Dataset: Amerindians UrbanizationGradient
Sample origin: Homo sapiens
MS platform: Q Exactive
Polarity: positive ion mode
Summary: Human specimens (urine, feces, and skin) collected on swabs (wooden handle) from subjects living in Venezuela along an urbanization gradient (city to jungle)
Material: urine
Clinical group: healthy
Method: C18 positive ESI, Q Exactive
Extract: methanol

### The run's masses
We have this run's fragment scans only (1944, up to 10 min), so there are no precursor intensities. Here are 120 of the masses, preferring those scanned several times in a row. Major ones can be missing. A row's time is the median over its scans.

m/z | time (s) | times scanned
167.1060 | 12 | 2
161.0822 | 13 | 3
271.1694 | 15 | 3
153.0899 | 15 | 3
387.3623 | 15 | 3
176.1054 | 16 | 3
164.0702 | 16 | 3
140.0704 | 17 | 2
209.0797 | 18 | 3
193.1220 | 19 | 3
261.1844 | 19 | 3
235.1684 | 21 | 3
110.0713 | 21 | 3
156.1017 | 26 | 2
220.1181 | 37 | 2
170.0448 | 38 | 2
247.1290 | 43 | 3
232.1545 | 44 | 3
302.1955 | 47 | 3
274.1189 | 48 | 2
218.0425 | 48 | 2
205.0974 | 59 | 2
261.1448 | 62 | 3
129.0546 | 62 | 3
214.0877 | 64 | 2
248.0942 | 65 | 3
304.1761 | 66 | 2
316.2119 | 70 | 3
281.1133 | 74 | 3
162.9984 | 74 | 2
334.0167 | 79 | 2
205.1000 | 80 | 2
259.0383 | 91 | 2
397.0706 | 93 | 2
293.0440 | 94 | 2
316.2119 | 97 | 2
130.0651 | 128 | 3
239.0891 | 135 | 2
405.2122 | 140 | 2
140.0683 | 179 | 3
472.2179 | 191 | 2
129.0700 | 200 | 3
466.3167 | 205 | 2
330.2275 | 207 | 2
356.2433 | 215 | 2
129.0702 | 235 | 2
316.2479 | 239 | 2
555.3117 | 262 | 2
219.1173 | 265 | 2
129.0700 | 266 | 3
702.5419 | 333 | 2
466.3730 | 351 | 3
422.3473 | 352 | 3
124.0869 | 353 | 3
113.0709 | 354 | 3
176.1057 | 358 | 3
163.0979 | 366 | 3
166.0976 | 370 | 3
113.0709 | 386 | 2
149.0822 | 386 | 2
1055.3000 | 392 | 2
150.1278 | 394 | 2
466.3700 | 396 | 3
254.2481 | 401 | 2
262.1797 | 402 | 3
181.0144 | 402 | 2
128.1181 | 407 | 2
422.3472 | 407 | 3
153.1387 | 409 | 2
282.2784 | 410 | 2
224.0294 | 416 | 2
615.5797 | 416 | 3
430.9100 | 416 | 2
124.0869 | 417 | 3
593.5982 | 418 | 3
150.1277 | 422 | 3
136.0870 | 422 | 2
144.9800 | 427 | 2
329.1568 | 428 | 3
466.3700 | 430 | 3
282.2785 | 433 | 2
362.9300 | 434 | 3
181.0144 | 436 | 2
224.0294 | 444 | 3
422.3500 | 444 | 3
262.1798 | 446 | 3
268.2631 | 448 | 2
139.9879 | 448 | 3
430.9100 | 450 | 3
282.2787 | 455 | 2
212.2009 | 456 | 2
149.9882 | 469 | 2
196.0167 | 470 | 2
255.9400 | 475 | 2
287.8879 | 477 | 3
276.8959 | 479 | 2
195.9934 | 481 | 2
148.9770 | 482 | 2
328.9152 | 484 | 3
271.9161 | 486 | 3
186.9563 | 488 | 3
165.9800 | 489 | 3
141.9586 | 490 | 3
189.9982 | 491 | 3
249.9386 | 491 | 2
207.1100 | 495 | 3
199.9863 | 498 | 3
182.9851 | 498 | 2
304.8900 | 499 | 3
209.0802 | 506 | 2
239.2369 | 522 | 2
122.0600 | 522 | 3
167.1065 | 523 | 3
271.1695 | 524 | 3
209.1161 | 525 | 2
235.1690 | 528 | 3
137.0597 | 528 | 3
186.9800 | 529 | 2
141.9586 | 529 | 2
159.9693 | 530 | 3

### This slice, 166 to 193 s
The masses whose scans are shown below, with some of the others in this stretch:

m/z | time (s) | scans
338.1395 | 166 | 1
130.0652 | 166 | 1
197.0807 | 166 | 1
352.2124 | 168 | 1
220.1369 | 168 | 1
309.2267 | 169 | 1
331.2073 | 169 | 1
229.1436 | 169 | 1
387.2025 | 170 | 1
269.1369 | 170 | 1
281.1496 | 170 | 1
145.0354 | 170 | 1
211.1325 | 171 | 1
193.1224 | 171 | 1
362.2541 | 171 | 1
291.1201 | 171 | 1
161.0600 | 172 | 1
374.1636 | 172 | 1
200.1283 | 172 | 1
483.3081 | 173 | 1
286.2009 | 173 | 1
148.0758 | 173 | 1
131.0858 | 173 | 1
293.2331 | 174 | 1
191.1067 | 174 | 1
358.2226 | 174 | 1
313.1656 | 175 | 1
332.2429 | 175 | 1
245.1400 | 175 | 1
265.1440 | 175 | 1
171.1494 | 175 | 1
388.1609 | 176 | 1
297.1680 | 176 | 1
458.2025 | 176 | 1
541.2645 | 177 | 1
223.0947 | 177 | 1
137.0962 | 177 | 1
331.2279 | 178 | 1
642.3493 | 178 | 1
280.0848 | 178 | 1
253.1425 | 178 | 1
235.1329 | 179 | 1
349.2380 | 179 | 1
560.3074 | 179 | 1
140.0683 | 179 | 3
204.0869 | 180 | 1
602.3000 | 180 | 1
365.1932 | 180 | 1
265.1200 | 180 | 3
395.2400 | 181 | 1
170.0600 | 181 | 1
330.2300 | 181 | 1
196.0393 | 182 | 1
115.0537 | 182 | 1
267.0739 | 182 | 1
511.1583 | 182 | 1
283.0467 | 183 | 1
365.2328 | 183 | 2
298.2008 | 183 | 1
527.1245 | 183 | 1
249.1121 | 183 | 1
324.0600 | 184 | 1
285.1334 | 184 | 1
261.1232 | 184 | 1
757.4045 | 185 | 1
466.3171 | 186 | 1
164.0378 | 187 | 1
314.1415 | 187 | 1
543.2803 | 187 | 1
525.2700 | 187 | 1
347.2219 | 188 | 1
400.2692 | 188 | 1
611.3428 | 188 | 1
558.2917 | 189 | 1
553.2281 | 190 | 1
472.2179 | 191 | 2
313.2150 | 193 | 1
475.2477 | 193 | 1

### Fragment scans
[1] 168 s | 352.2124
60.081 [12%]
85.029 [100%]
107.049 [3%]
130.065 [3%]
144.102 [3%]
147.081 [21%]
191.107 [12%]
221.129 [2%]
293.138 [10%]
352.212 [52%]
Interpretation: Ion C19H30NO5+, likely [M+H]+ of C19H29NO5; structure open. Confidence 0.84. Class: Fatty Acyls.
Peak assignments:
  352.212: C19H30NO5+ (precursor)
  293.138: C16H21O5+ (C3H9N lost)
  191.107: C12H15O2+ (C7H15NO3 lost)
  147.081: C10H11O+
  85.029: C4H5O2+
  60.081: C3H10N+

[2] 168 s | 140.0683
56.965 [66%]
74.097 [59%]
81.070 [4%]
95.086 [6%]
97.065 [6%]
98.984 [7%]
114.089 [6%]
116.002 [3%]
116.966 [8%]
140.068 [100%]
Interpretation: Ion formula probably C5H11NNaO2+. The call may need more than this one scan. Some main peaks are unassigned, so the spectrum may be mixed.

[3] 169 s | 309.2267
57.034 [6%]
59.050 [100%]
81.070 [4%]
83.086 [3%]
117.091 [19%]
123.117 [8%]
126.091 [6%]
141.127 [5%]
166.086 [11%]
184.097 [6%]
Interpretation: Ion C15H33O6+, likely [M+H]+ of C15H32O6; structure open. Confidence 0.97. Class: Organooxygen compounds.
Peak assignments:
  141.127: C9H17O+
  123.117: C9H15+
  117.091: C6H13O2+ (C9H20O4 lost)
  81.070: C6H9+
  59.050: C3H7O+
  57.034: C3H5O+

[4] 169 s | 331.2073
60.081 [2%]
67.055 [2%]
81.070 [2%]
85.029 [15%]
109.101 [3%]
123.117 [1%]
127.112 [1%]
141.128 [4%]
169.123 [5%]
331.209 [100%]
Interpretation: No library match. No formula scored well. Fragments with one fitting formula: 169.123 C10H17O2+, 141.128 C9H17O+, 123.117 C9H15+, 109.101 C8H13+, 85.029 C4H5O2+, 81.070 C6H9+, 67.055 C5H7+, 60.081 C3H10N+. Commonly read as 85.029 (the acylcarnitine marker), though other structures fit.

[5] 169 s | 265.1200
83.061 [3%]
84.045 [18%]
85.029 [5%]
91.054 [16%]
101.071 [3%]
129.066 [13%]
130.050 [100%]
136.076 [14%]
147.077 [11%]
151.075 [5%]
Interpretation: Level 2: Phenylacetylglutamine | C13H16N2O4 | [M+H]+ | C(C(=O)NC(CCC(N)=O)C(=O)O)c1ccccc1. Compound class: Carboxylic acids and derivatives.
Peak assignments:
  147.077: C5H11N2O3+ (piece *NC(CCC(N)=O)C(=O)O)
  136.076: C8H10NO+ (piece *NC(=O)Cc1ccccc1)
  130.050: C5H8NO3+ (piece *C(CCC(N)=O)C(=O)O)
  129.066: C5H9N2O2+ (C8H8O2 lost)
  101.071: C4H9N2O+ (C9H8O3 lost)
  91.054: C7H7+ benzyl/tropylium
  84.045: C4H6NO+ (C9H11NO3 lost)
  83.061: C4H7N2+ (C9H10O4 lost)

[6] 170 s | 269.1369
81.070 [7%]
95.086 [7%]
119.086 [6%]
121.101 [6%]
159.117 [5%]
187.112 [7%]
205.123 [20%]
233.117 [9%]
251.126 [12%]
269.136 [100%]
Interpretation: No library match. No formula scored well. Losses from the precursor: H2O to 251.126, 2 H2O to 233.117. Fragments with one fitting formula: 159.117 C12H15+, 121.101 C9H13+, 119.086 C9H11+, 95.086 C7H11+, 81.070 C6H9+.

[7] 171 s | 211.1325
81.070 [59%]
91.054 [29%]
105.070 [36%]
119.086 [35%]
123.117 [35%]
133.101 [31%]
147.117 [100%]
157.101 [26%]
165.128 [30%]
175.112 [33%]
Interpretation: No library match. No formula scored well. Losses from the precursor: 2 H2O to 175.112, CH2O2 to 165.128, 3 H2O to 157.101, CH2O2 + H2O to 147.117. Fragments with one fitting formula: 165.128 C11H17O+, 147.117 C11H15+, 133.101 C10H13+, 123.117 C9H15+, 119.086 C9H11+, 105.070 C8H9+, 91.054 C7H7+, 81.070 C6H9+. Commonly read as 91.054 (benzyl or tropylium), though other structures fit.

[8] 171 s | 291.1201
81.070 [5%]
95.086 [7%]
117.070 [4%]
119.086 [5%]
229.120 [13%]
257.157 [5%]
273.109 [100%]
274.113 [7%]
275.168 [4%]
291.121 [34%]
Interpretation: Ion C14H20NaO5+, likely [M+Na]+ of C14H20O5; structure open. Confidence 0.72.
Peak assignments:
  291.121: C14H20NaO5+ (precursor)
  273.109: C14H18NaO4+ (H2O lost)
  229.120: C13H18NaO2+ (CH2O3 lost)
  119.086: C9H11+ (C5H9NaO5 lost)
  117.070: C9H9+ (C5H11NaO5 lost)
  95.086: C7H11+ (C7H9NaO5 lost)
  81.070: C6H9+

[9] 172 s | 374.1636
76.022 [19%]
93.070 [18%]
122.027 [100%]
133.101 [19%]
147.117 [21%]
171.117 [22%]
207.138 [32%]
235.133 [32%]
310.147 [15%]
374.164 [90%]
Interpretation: The ion is C17H28NO6S+. Confidence 0.99. Class: Carboxylic acids and derivatives.
Peak assignments:
  374.164: C17H28NO6S+ (precursor)
  310.147: C16H24NO3S+ (CH2O2 + H2O lost)
  235.133: C14H19O3+ (C3H9NO3S lost)
  207.138: C13H19O2+ (C4H9NO4S lost)
  171.117: C13H15+
  147.117: C11H15+
  133.101: C10H13+
  122.027: C3H8NO2S+
  93.070: C7H9+
  76.022: C2H6NS+

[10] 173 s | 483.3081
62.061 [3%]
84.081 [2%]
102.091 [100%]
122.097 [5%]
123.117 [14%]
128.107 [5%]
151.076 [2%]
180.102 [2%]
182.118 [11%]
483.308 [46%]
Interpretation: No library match. Candidate ion formulas, none certain: C25H43N2O7+, score 0.09. Fragments with one fitting formula: 123.117 C9H15+, 102.091 C5H12NO+.

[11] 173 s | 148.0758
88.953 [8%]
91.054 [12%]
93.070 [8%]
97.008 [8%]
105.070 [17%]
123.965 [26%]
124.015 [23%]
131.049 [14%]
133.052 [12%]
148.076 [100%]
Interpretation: The ion is C9H10NO+.

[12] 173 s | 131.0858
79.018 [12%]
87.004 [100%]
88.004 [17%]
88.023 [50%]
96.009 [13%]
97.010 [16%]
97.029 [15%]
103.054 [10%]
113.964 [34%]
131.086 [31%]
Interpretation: Ion formula probably C10H11+. This scan alone may not settle the call. Some main peaks are unassigned, so the spectrum may be mixed.

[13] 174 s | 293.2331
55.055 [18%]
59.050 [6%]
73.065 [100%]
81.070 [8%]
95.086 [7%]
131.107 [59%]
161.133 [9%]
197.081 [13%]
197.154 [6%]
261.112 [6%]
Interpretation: Ion formula probably C15H33O5+. Confidence 0.74. Class: Organooxygen compounds.
Candidates for C15H32O5 [M+H]+, with the chance of each:
  1-ethoxy-2-[2-[2-(2-methoxypropoxy)propoxy]propoxy]propane, CCOCC(C)OCC(C)OCC(C)OCC(C)OC 0.19
  2-[2-[2-(2-ethoxypropoxy)propoxy]propoxy]-1-methoxypropane, CCOC(C)COC(C)COC(C)COC(C)COC 0.06
  something else 0.75
Peak assignments:
  197.154: C12H21O2+
  161.133: C12H17+
  131.107: C7H15O2+ (C8H18O3 lost)
  95.086: C7H11+
  81.070: C6H9+
  73.065: C4H9O+
  59.050: C3H7O+
  55.055: C4H7+

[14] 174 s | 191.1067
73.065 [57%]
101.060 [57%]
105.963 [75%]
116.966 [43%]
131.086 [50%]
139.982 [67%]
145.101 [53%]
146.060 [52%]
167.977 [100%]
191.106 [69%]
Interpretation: The ion is C12H15O2+. Confidence 0.96.
Candidates for C12H14O2 [M+H]+, with the chance of each:
  Ligustilide, CCCC=C1OC(=O)C2=C1CCC=C2 0.46
  7a-prop-2-enyl-2,3,6,7-tetrahydroindene-1,5-dione, C=CCC12CCC(=O)C=C1CCC2=O 0.04
  something else 0.50
Peak assignments:
  191.106: C12H15O2+ (precursor)
  145.101: C11H13+ (CH2O2 lost)
  131.086: C10H11+ (C2H4O2 lost)
  101.060: C5H9O2+ (C7H6 lost)
  73.065: C4H9O+ (C8H6O lost)

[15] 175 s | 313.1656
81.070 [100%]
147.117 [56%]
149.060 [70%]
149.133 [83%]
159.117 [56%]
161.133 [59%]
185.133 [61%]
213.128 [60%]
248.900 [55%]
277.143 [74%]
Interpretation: Ion C16H25O6+, likely [M+H]+ of C16H24O6; structure open. Confidence 0.76.
Peak assignments:
  277.143: C16H21O4+ (2 H2O lost)
  213.128: C15H17O+
  185.133: C14H17+
  161.133: C12H17+ (C4H8O6 lost)
  159.117: C12H15+ (C4H10O6 lost)
  149.133: C11H17+ (C5H8O6 lost)
  149.060: C9H9O2+ (C7H16O4 lost)
  147.117: C11H15+ (C5H10O6 lost)
  81.070: C6H9+

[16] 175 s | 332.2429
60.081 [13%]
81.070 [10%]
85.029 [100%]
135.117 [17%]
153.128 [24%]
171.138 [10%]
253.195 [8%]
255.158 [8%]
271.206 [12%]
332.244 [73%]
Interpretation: acylcarnitine; CAR 10:0;O; C17H33NO5; [M+H]+.
Peak assignments:
  332.244: C17H34NO5+ (precursor)
  255.158: C14H23O4+
  171.138: C10H19O2+ (C7H15NO3 lost)
  153.128: C10H17O+ (C7H17NO4 lost)
  135.117: C10H15+
  85.029: C4H5O2+
  81.070: C6H9+
  60.081: C3H10N+

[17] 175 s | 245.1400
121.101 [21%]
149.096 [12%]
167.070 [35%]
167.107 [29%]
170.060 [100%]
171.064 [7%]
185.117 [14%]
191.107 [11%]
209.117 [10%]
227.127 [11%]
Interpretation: Ion C12H21O5+, likely [M+H]+ of C12H20O5; structure open. Confidence 0.87.
Candidates for C12H20O5 [M+H]+, with the chance of each:
  6-[5-(carboxymethyl)oxolan-2-yl]hexanoic acid, O=C(O)CCCCCC1CCC(CC(=O)O)O1 0.10
  something else 0.90
Peak assignments:
  227.127: C12H19O4+ (H2O lost)
  209.117: C12H17O3+ (2 H2O lost)
  191.107: C12H15O2+ (3 H2O lost)
  185.117: C10H17O3+ (C2H4O2 lost)
  167.107: C10H15O2+ (C2H6O3 lost)
  167.070: C9H11O3+
  149.096: C10H13O+
  121.101: C9H13+ (C3H8O5 lost)

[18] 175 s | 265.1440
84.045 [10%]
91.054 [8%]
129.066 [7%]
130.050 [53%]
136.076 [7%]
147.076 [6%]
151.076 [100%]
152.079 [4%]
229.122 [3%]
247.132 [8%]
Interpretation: [M+H]+ of C15H20O4; a weak lead is Gamma-CEHC, Cc1c(O)cc2c(c1C)OC(C)(CCC(=O)O)CC2 or something close to it. Confidence 0.54.
Candidates for C15H20O4 [M+H]+, with the chance of each:
  Gamma-CEHC, Cc1c(O)cc2c(c1C)OC(C)(CCC(=O)O)CC2 0.30
  Cc1cc(O)c(C)c2c1OC(C)(CCC(=O)O)CC2 0.09
  something else 0.61
Peak assignments:
  247.132: C15H19O3+ (H2O lost)
  151.076: C9H11O2+ (C6H10O2 lost)
  91.054: C7H7+ (C8H14O4 lost)

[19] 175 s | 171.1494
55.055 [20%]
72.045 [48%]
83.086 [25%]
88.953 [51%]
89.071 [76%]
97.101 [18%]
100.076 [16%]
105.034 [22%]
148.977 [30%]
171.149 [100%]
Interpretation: The ion is C9H19N2O+. Confidence 0.96.
Candidates for C9H18N2O [M+H]+, with the chance of each:
  3-Cyclohexyl-1,1-dimethylurea, CN(C)C(=O)NC1CCCCC1 0.36
  something else 0.64
Peak assignments:
  171.149: C9H19N2O+ (precursor)
  100.076: C5H10NO+ (C4H9N lost)
  97.101: C7H13+ (C2H6N2O lost)
  89.071: C3H9N2O+ (C6H10 lost)
  83.086: C6H11+ (C3H8N2O lost)
  72.045: C3H6NO+ (C6H13N lost)
  55.055: C4H7+ (C5H12N2O lost)

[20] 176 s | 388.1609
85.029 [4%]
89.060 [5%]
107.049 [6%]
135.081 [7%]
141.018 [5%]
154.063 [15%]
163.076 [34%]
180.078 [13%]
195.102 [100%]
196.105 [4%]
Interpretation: Ion C17H26NO9+, likely [M+NH4]+ of C17H22O9; structure open. Confidence 0.99. Class: Organooxygen compounds.
Candidates for C17H22O9 [M+NH4]+, with the chance of each:
  C=CCc1cc(OC)c(OC2OC(C(=O)O)C(O)C(O)C2O)c(OC)c1 (in silico) 0.16
  C=CCc1cc(OC)c(OC)c(OC2OC(C(=O)O)C(O)C(O)C2O)c1 (in silico) 0.04
  something else 0.80
Peak assignments:
  195.102: C11H15O3+ (C6H11NO6 lost)
  180.078: C10H12O3+•
  163.076: C10H11O2+
  154.063: C8H10O3+•
  141.018: C6H5O4+
  135.081: C9H11O+
  107.049: C7H7O+
  89.060: C4H9O2+
  85.029: C4H5O2+

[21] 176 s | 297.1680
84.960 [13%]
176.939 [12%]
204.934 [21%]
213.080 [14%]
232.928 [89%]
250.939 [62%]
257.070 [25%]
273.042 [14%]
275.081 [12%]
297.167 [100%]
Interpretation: Likely inorganic or metal-containing ion. Confidence 0.80.

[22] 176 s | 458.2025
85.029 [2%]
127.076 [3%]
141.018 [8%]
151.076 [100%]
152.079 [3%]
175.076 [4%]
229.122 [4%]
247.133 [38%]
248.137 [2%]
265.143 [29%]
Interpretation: Ion C21H32NO10+, likely [M+NH4]+ of C21H28O10; structure open. Confidence 1.00. Class: Organooxygen compounds.
Candidates for C21H28O10 [M+NH4]+, with the chance of each:
  gamma-CEHC glucuronide, Cc1c(OC2OC(C(=O)O)C(O)C(O)C2O)cc2c(c1C)OC(C)(CCC(=O)O)CC2 0.45
  something else 0.55
Peak assignments:
  265.143: C15H21O4+ (C6H11NO6 lost)
  247.133: C15H19O3+
  229.122: C15H17O2+
  175.076: C11H11O2+
  151.076: C9H11O2+
  141.018: C6H5O4+

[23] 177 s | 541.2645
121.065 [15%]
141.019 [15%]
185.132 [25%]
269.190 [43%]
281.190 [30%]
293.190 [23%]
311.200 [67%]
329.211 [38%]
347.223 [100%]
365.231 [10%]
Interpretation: Ion C27H41O11+, likely [M+H]+ of C27H40O11; structure open. Confidence 0.95. Class: Steroids and steroid derivatives.
Peak assignments:
  365.231: C21H33O5+ (C6H8O6 lost)
  347.223: C21H31O4+ (C6H10O7 lost)
  329.211: C21H29O3+
  311.200: C21H27O2+
  293.190: C21H25O+
  281.190: C20H25O+
  269.190: C19H25O+
  185.132: C14H17+
  141.019: C6H5O4+
  121.065: C8H9O+

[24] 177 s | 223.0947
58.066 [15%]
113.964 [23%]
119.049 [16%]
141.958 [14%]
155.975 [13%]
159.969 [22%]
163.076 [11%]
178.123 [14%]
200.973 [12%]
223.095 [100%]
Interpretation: Ion formula probably C10H16NaO4+. Another ion of the same compound would help confirm this.

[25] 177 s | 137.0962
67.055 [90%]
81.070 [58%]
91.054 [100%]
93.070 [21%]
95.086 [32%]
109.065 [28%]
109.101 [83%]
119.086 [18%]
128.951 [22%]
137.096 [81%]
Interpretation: The ion is C9H13O+. Confidence 1.00.
Peak assignments:
  137.096: C9H13O+ (precursor)
  119.086: C9H11+ (H2O lost)
  109.101: C8H13+ (CO lost)
  109.065: C7H9O+ (C2H4 lost)
  95.086: C7H11+ (C2H2O lost)
  93.070: C7H9+ (C2H4O lost)
  91.054: C7H7+ (C2H6O lost)
  81.070: C6H9+ (C3H4O lost)
  67.055: C5H7+ (C4H6O lost)

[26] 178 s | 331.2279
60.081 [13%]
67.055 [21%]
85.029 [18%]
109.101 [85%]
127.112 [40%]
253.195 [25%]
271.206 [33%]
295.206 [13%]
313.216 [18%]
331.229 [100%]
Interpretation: The ion is C21H31O3+. Another ion of the same compound would help confirm this. Confidence 0.95.
Peak assignments:
  331.229: C21H31O3+ (precursor)
  313.216: C21H29O2+ (H2O lost)
  295.206: C21H27O+ (2 H2O lost)
  271.206: C19H27O+ (C2H4O2 lost)
  253.195: C19H25+ (C2H6O3 lost)
  127.112: C8H15O+
  109.101: C8H13+
  85.029: C4H5O2+
  67.055: C5H7+

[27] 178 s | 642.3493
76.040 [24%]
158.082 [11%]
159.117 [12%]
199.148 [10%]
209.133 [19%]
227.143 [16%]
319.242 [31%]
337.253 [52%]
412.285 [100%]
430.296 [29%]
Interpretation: [M+H]+ of C32H51NO12; a weak lead is CC(CCC(=O)NCC(=O)O)C1CCC2C3C(O)CC4CC(OC5OC(C(=O)O)C(O)C(O)C5O)CCC4(C)C3CC(O)C12C or something close to it. Confidence 0.52. Class: Steroids and steroid derivatives.
Candidates for C32H51NO12 [M+H]+, with the chance of each:
  CC(CCC(=O)NCC(=O)O)C1CCC2C3C(O)CC4CC(OC5OC(C(=O)O)C(O)C(O)C5O)CCC4(C)C3CC(O)C12C 0.13
  CC(CCC(=O)NCC(=O)O)C1CCC2C3CCC4CC(OC5OC(C(=O)O)C(O)C(O)C5O)CC(O)C4(C)C3CC(O)C12C 0.04
  CC(CCC(=O)NCC(=O)O)C1CCC2C3C(O)CC4CC(O)CCC4(C)C3CC(OC3OC(C(=O)O)C(O)C(O)C3O)C12C (in silico) 0.03
  something else 0.80
Peak assignments:
  430.296: C26H40NO4+
  412.285: C26H38NO3+
  337.253: C24H33O+
  319.242: C24H31+
  227.143: C16H19O+
  209.133: C16H17+
  199.148: C15H19+
  159.117: C12H15+
  158.082: C7H12NO3+
  76.040: C2H6NO2+

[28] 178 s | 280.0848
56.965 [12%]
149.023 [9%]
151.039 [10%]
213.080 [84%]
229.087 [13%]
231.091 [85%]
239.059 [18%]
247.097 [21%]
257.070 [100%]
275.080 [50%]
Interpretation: Likely metal adduct ion. Confidence 0.51.

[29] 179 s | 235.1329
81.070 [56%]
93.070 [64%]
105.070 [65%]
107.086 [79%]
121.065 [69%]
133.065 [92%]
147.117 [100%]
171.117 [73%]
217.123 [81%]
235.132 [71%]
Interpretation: The ion is C14H19O3+. Confidence 0.99.
Peak assignments:
  235.132: C14H19O3+ (precursor)
  217.123: C14H17O2+ (H2O lost)
  171.117: C13H15+ (CH2O2 + H2O lost)
  147.117: C11H15+ (C3H4O3 lost)
  133.065: C9H9O+ (C5H10O2 lost)
  121.065: C8H9O+ (C6H10O2 lost)
  107.086: C8H11+ (C6H8O3 lost)
  105.070: C8H9+ (C6H10O3 lost)
  93.070: C7H9+ (C7H10O3 lost)
  81.070: C6H9+ (C8H10O3 lost)

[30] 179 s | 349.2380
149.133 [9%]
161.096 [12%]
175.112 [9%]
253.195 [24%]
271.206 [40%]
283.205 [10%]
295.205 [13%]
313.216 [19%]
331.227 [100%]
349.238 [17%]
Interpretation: The ion is C21H33O4+. Confidence 1.00. Class: Steroids and steroid derivatives.
Peak assignments:
  349.238: C21H33O4+ (precursor)
  331.227: C21H31O3+ (H2O lost)
  313.216: C21H29O2+ (2 H2O lost)
  295.205: C21H27O+ (3 H2O lost)
  283.205: C20H27O+
  271.206: C19H27O+ (C2H6O3 lost)
  253.195: C19H25+
  175.112: C12H15O+ (C9H18O3 lost)
  161.096: C11H13O+ (C10H20O3 lost)
  149.133: C11H17+

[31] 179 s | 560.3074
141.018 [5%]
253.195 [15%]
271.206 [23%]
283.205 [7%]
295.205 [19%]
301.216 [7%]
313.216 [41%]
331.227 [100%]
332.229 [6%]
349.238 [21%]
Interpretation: Ion C27H46NO11+, likely [M+NH4]+ of C27H42O11; structure open. Confidence 0.93. Class: Steroids and steroid derivatives.
Candidates for C27H42O11 [M+NH4]+, with the chance of each:
  Cortolone-3-glucuronide, CC12CC(OC3OC(C(=O)O)C(O)C(O)C3O)CCC1CCC1C2C(=O)CC2(C)C1CCC2(O)C(O)CO 0.44
  CC12CCC(OC3OC(C(=O)O)C(O)C(O)C3O)CC1CCC1C2C(=O)CC2(C)C1CCC2(O)C(O)CO 0.18
  something else 0.38
Peak assignments:
  349.238: C21H33O4+
  331.227: C21H31O3+
  301.216: C20H29O2+
  295.205: C21H27O+
  283.205: C20H27O+
  271.206: C19H27O+
  253.195: C19H25+
  141.018: C6H5O4+

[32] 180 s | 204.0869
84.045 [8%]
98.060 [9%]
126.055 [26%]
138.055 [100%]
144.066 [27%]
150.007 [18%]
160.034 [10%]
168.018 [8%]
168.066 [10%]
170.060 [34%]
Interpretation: The ion is C8H14NO5+. Confidence 1.00.
Peak assignments:
  168.066: C8H10NO3+ (2 H2O lost)
  144.066: C6H10NO3+ (C2H4O2 lost)
  138.055: C7H8NO2+
  126.055: C6H8NO2+ (C2H6O3 lost)
  98.060: C5H8NO+ (C3H6O4 lost)
  84.045: C4H6NO+ (C4H8O4 lost)

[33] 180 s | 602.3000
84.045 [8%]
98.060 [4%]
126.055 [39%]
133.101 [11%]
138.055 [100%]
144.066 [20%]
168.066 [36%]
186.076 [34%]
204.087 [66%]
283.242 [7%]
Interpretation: Ion formula probably C29H48NO10S+. Confidence 0.61.
Peak assignments:
  283.242: C21H31+
  204.087: C8H14NO5+
  186.076: C8H12NO4+
  168.066: C8H10NO3+
  144.066: C6H10NO3+
  138.055: C7H8NO2+
  133.101: C10H13+
  126.055: C6H8NO2+
  98.060: C5H8NO+
  84.045: C4H6NO+

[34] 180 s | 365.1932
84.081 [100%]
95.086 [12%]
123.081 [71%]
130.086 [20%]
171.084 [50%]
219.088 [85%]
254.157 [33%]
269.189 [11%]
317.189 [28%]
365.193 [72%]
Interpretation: Ion C16H33N2O3S2+, likely [M+H]+ of C16H32N2O3S2; structure open. Confidence 0.78. Class: Carboxylic acids and derivatives.
Candidates for C16H32N2O3S2 [M+H]+, with the chance of each:
  CSCCC(CCCCC(=O)NCCCCC(N)C(=O)O)SC (in silico) 0.18
  something else 0.82
Peak assignments:
  365.193: C16H33N2O3S2+ (precursor)
  317.189: C15H29N2O3S+ (CH4S lost)
  254.157: C14H24NOS+
  219.088: C10H19OS2+ (C6H14N2O2 lost)
  171.084: C9H15OS+ (C7H18N2O2S lost)
  130.086: C6H12NO2+
  123.081: C8H11O+
  95.086: C7H11+
  84.081: C5H10N+

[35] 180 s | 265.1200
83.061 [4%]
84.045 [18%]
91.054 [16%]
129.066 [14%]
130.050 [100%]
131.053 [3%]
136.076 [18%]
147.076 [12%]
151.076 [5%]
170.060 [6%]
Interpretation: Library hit: Phenylacetylglutamine; C13H16N2O4; [M+H]+; NC(=O)CCC(NC(=O)Cc1ccccc1)C(=O)O. (Carboxylic acids and derivatives).
Peak assignments:
  147.076: C5H11N2O3+ (piece *NC(CCC(N)=O)C(=O)O)
  136.076: C8H10NO+ (piece *NC(=O)Cc1ccccc1)
  130.050: C5H8NO3+ (piece *C(CCC(N)=O)C(=O)O)
  129.066: C5H9N2O2+ (C8H8O2 lost)
  91.054: C7H7+ benzyl/tropylium
  84.045: C4H6NO+ (C9H11NO3 lost)
  83.061: C4H7N2+ (C9H10O4 lost)

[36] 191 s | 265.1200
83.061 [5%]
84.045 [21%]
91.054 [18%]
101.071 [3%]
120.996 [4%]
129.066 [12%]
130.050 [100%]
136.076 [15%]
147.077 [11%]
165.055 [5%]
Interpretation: C13H16N2O4, seen as [M+H]+. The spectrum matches Phenylacetylglutamine, NC(=O)CCC(NC(=O)Cc1ccccc1)C(=O)O (MSI level 2). Class: Organic acids and derivatives > Carboxylic acids and derivatives.
Peak assignments:
  147.077: C5H11N2O3+ (piece *NC(CCC(N)=O)C(=O)O)
  136.076: C8H10NO+ (piece *NC(=O)Cc1ccccc1)
  130.050: C5H8NO3+ (piece *C(CCC(N)=O)C(=O)O)
  129.066: C5H9N2O2+ (C8H8O2 lost)
  101.071: C4H9N2O+ (C9H8O3 lost)
  91.054: C7H7+ benzyl/tropylium
  84.045: C4H6NO+ (C9H11NO3 lost)
  83.061: C4H7N2+ (C9H10O4 lost)

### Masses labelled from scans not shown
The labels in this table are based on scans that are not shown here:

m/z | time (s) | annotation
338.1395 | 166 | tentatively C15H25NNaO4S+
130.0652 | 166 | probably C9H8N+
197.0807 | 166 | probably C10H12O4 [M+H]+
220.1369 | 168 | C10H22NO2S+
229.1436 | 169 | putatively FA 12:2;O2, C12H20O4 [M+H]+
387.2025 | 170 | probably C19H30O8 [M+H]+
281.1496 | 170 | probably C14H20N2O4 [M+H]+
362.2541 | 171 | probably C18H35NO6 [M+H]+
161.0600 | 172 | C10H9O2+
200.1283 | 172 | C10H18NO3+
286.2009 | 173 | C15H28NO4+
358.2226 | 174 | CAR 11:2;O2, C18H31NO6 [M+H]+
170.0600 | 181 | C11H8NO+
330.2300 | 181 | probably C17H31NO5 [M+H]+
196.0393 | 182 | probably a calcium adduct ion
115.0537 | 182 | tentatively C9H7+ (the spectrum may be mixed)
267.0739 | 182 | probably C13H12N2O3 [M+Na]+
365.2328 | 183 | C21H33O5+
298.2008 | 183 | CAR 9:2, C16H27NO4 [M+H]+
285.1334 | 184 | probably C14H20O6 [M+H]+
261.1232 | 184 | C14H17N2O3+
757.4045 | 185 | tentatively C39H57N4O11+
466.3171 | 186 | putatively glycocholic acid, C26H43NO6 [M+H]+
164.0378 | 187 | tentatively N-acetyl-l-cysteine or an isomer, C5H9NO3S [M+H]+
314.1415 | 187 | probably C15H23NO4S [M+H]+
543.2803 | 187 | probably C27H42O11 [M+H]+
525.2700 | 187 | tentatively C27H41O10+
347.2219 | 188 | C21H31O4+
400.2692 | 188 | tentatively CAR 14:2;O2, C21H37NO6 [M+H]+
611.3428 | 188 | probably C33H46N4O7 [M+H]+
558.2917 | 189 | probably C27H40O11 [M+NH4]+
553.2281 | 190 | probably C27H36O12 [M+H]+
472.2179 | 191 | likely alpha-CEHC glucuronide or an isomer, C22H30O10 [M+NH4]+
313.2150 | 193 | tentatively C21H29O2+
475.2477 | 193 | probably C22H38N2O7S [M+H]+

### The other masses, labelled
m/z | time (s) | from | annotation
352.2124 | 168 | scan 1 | probably C19H29NO5 [M+H]+
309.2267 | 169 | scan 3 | probably C15H32O6 [M+H]+
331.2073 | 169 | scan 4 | unlabelled
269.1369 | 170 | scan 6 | unlabelled
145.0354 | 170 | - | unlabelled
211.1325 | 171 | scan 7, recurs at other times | unlabelled (perhaps background, or a peak's tail)
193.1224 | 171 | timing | probably [M+H-2H2O]+ of the molecule that gives 229.1436 (putatively FA 12:2;O2)
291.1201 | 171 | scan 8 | probably C14H20O5 [M+Na]+
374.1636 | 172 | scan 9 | C17H28NO6S+
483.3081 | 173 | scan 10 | unlabelled
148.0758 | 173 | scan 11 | probably C9H10NO+
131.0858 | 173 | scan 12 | tentatively C10H11+ (the spectrum may be mixed)
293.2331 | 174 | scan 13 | tentatively C15H33O5+
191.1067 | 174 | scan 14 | C12H15O2+
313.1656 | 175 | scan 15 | probably C16H24O6 [M+H]+
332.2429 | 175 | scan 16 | CAR 10:0;O, C17H33NO5 [M+H]+
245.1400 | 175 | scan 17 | probably C12H20O5 [M+H]+
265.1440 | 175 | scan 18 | tentatively Gamma-CEHC or an isomer, C15H20O4 [M+H]+
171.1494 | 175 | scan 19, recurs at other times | C9H19N2O+ (perhaps background, or a peak's tail)
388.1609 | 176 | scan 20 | probably C17H22O9 [M+NH4]+
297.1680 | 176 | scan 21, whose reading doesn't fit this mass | unlabelled
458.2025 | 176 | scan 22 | probably C21H28O10 [M+NH4]+
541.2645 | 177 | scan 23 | probably C27H40O11 [M+H]+
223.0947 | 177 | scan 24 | tentatively C10H16NaO4+
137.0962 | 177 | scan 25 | C9H13O+
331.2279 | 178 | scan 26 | probably C21H31O3+
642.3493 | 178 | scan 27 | tentatively CC(CCC(=O)NCC(=O)O)C1CCC2C3C(O)CC4CC(OC5OC(C(=O)O)C(O)C(O)C5O)CCC4(C)C3CC(O)C12C or an isomer, C32H51NO12 [M+H]+
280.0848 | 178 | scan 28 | probably a metal adduct ion
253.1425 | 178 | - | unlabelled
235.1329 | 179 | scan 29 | C14H19O3+
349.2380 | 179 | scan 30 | C21H33O4+
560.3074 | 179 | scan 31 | probably C27H42O11 [M+NH4]+
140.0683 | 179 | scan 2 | tentatively C5H11NNaO2+ (the spectrum may be mixed)
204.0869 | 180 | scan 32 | C8H14NO5+
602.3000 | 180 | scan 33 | tentatively C29H48NO10S+
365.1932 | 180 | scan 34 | probably C16H32N2O3S2 [M+H]+
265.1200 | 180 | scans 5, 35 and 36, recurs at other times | putatively Phenylacetylglutamine, C13H16N2O4 [M+H]+ (perhaps background, or a peak's tail)
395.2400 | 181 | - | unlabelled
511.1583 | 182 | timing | probably [2M+Na]+ of the molecule that gives 267.0739 (C13H12N2O3)
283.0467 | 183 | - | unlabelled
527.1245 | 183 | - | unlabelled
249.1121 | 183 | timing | probably [M+H-2H2O]+ of the molecule that gives 285.1334 (C14H20O6)
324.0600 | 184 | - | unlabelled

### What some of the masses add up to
- At 169 s, 2 masses probably come from one molecule, putatively FA 12:2;O2 (C12H20O4): 229.1436 [M+H]+ and 193.1224 [M+H-2H2O]+.
- At 182 s, 2 masses probably come from one molecule, C13H12N2O3: 267.0739 [M+Na]+ and 511.1583 [2M+Na]+.
- At 184 s, 2 masses probably come from one molecule, C14H20O6: 285.1334 [M+H]+ and 249.1121 [M+H-2H2O]+.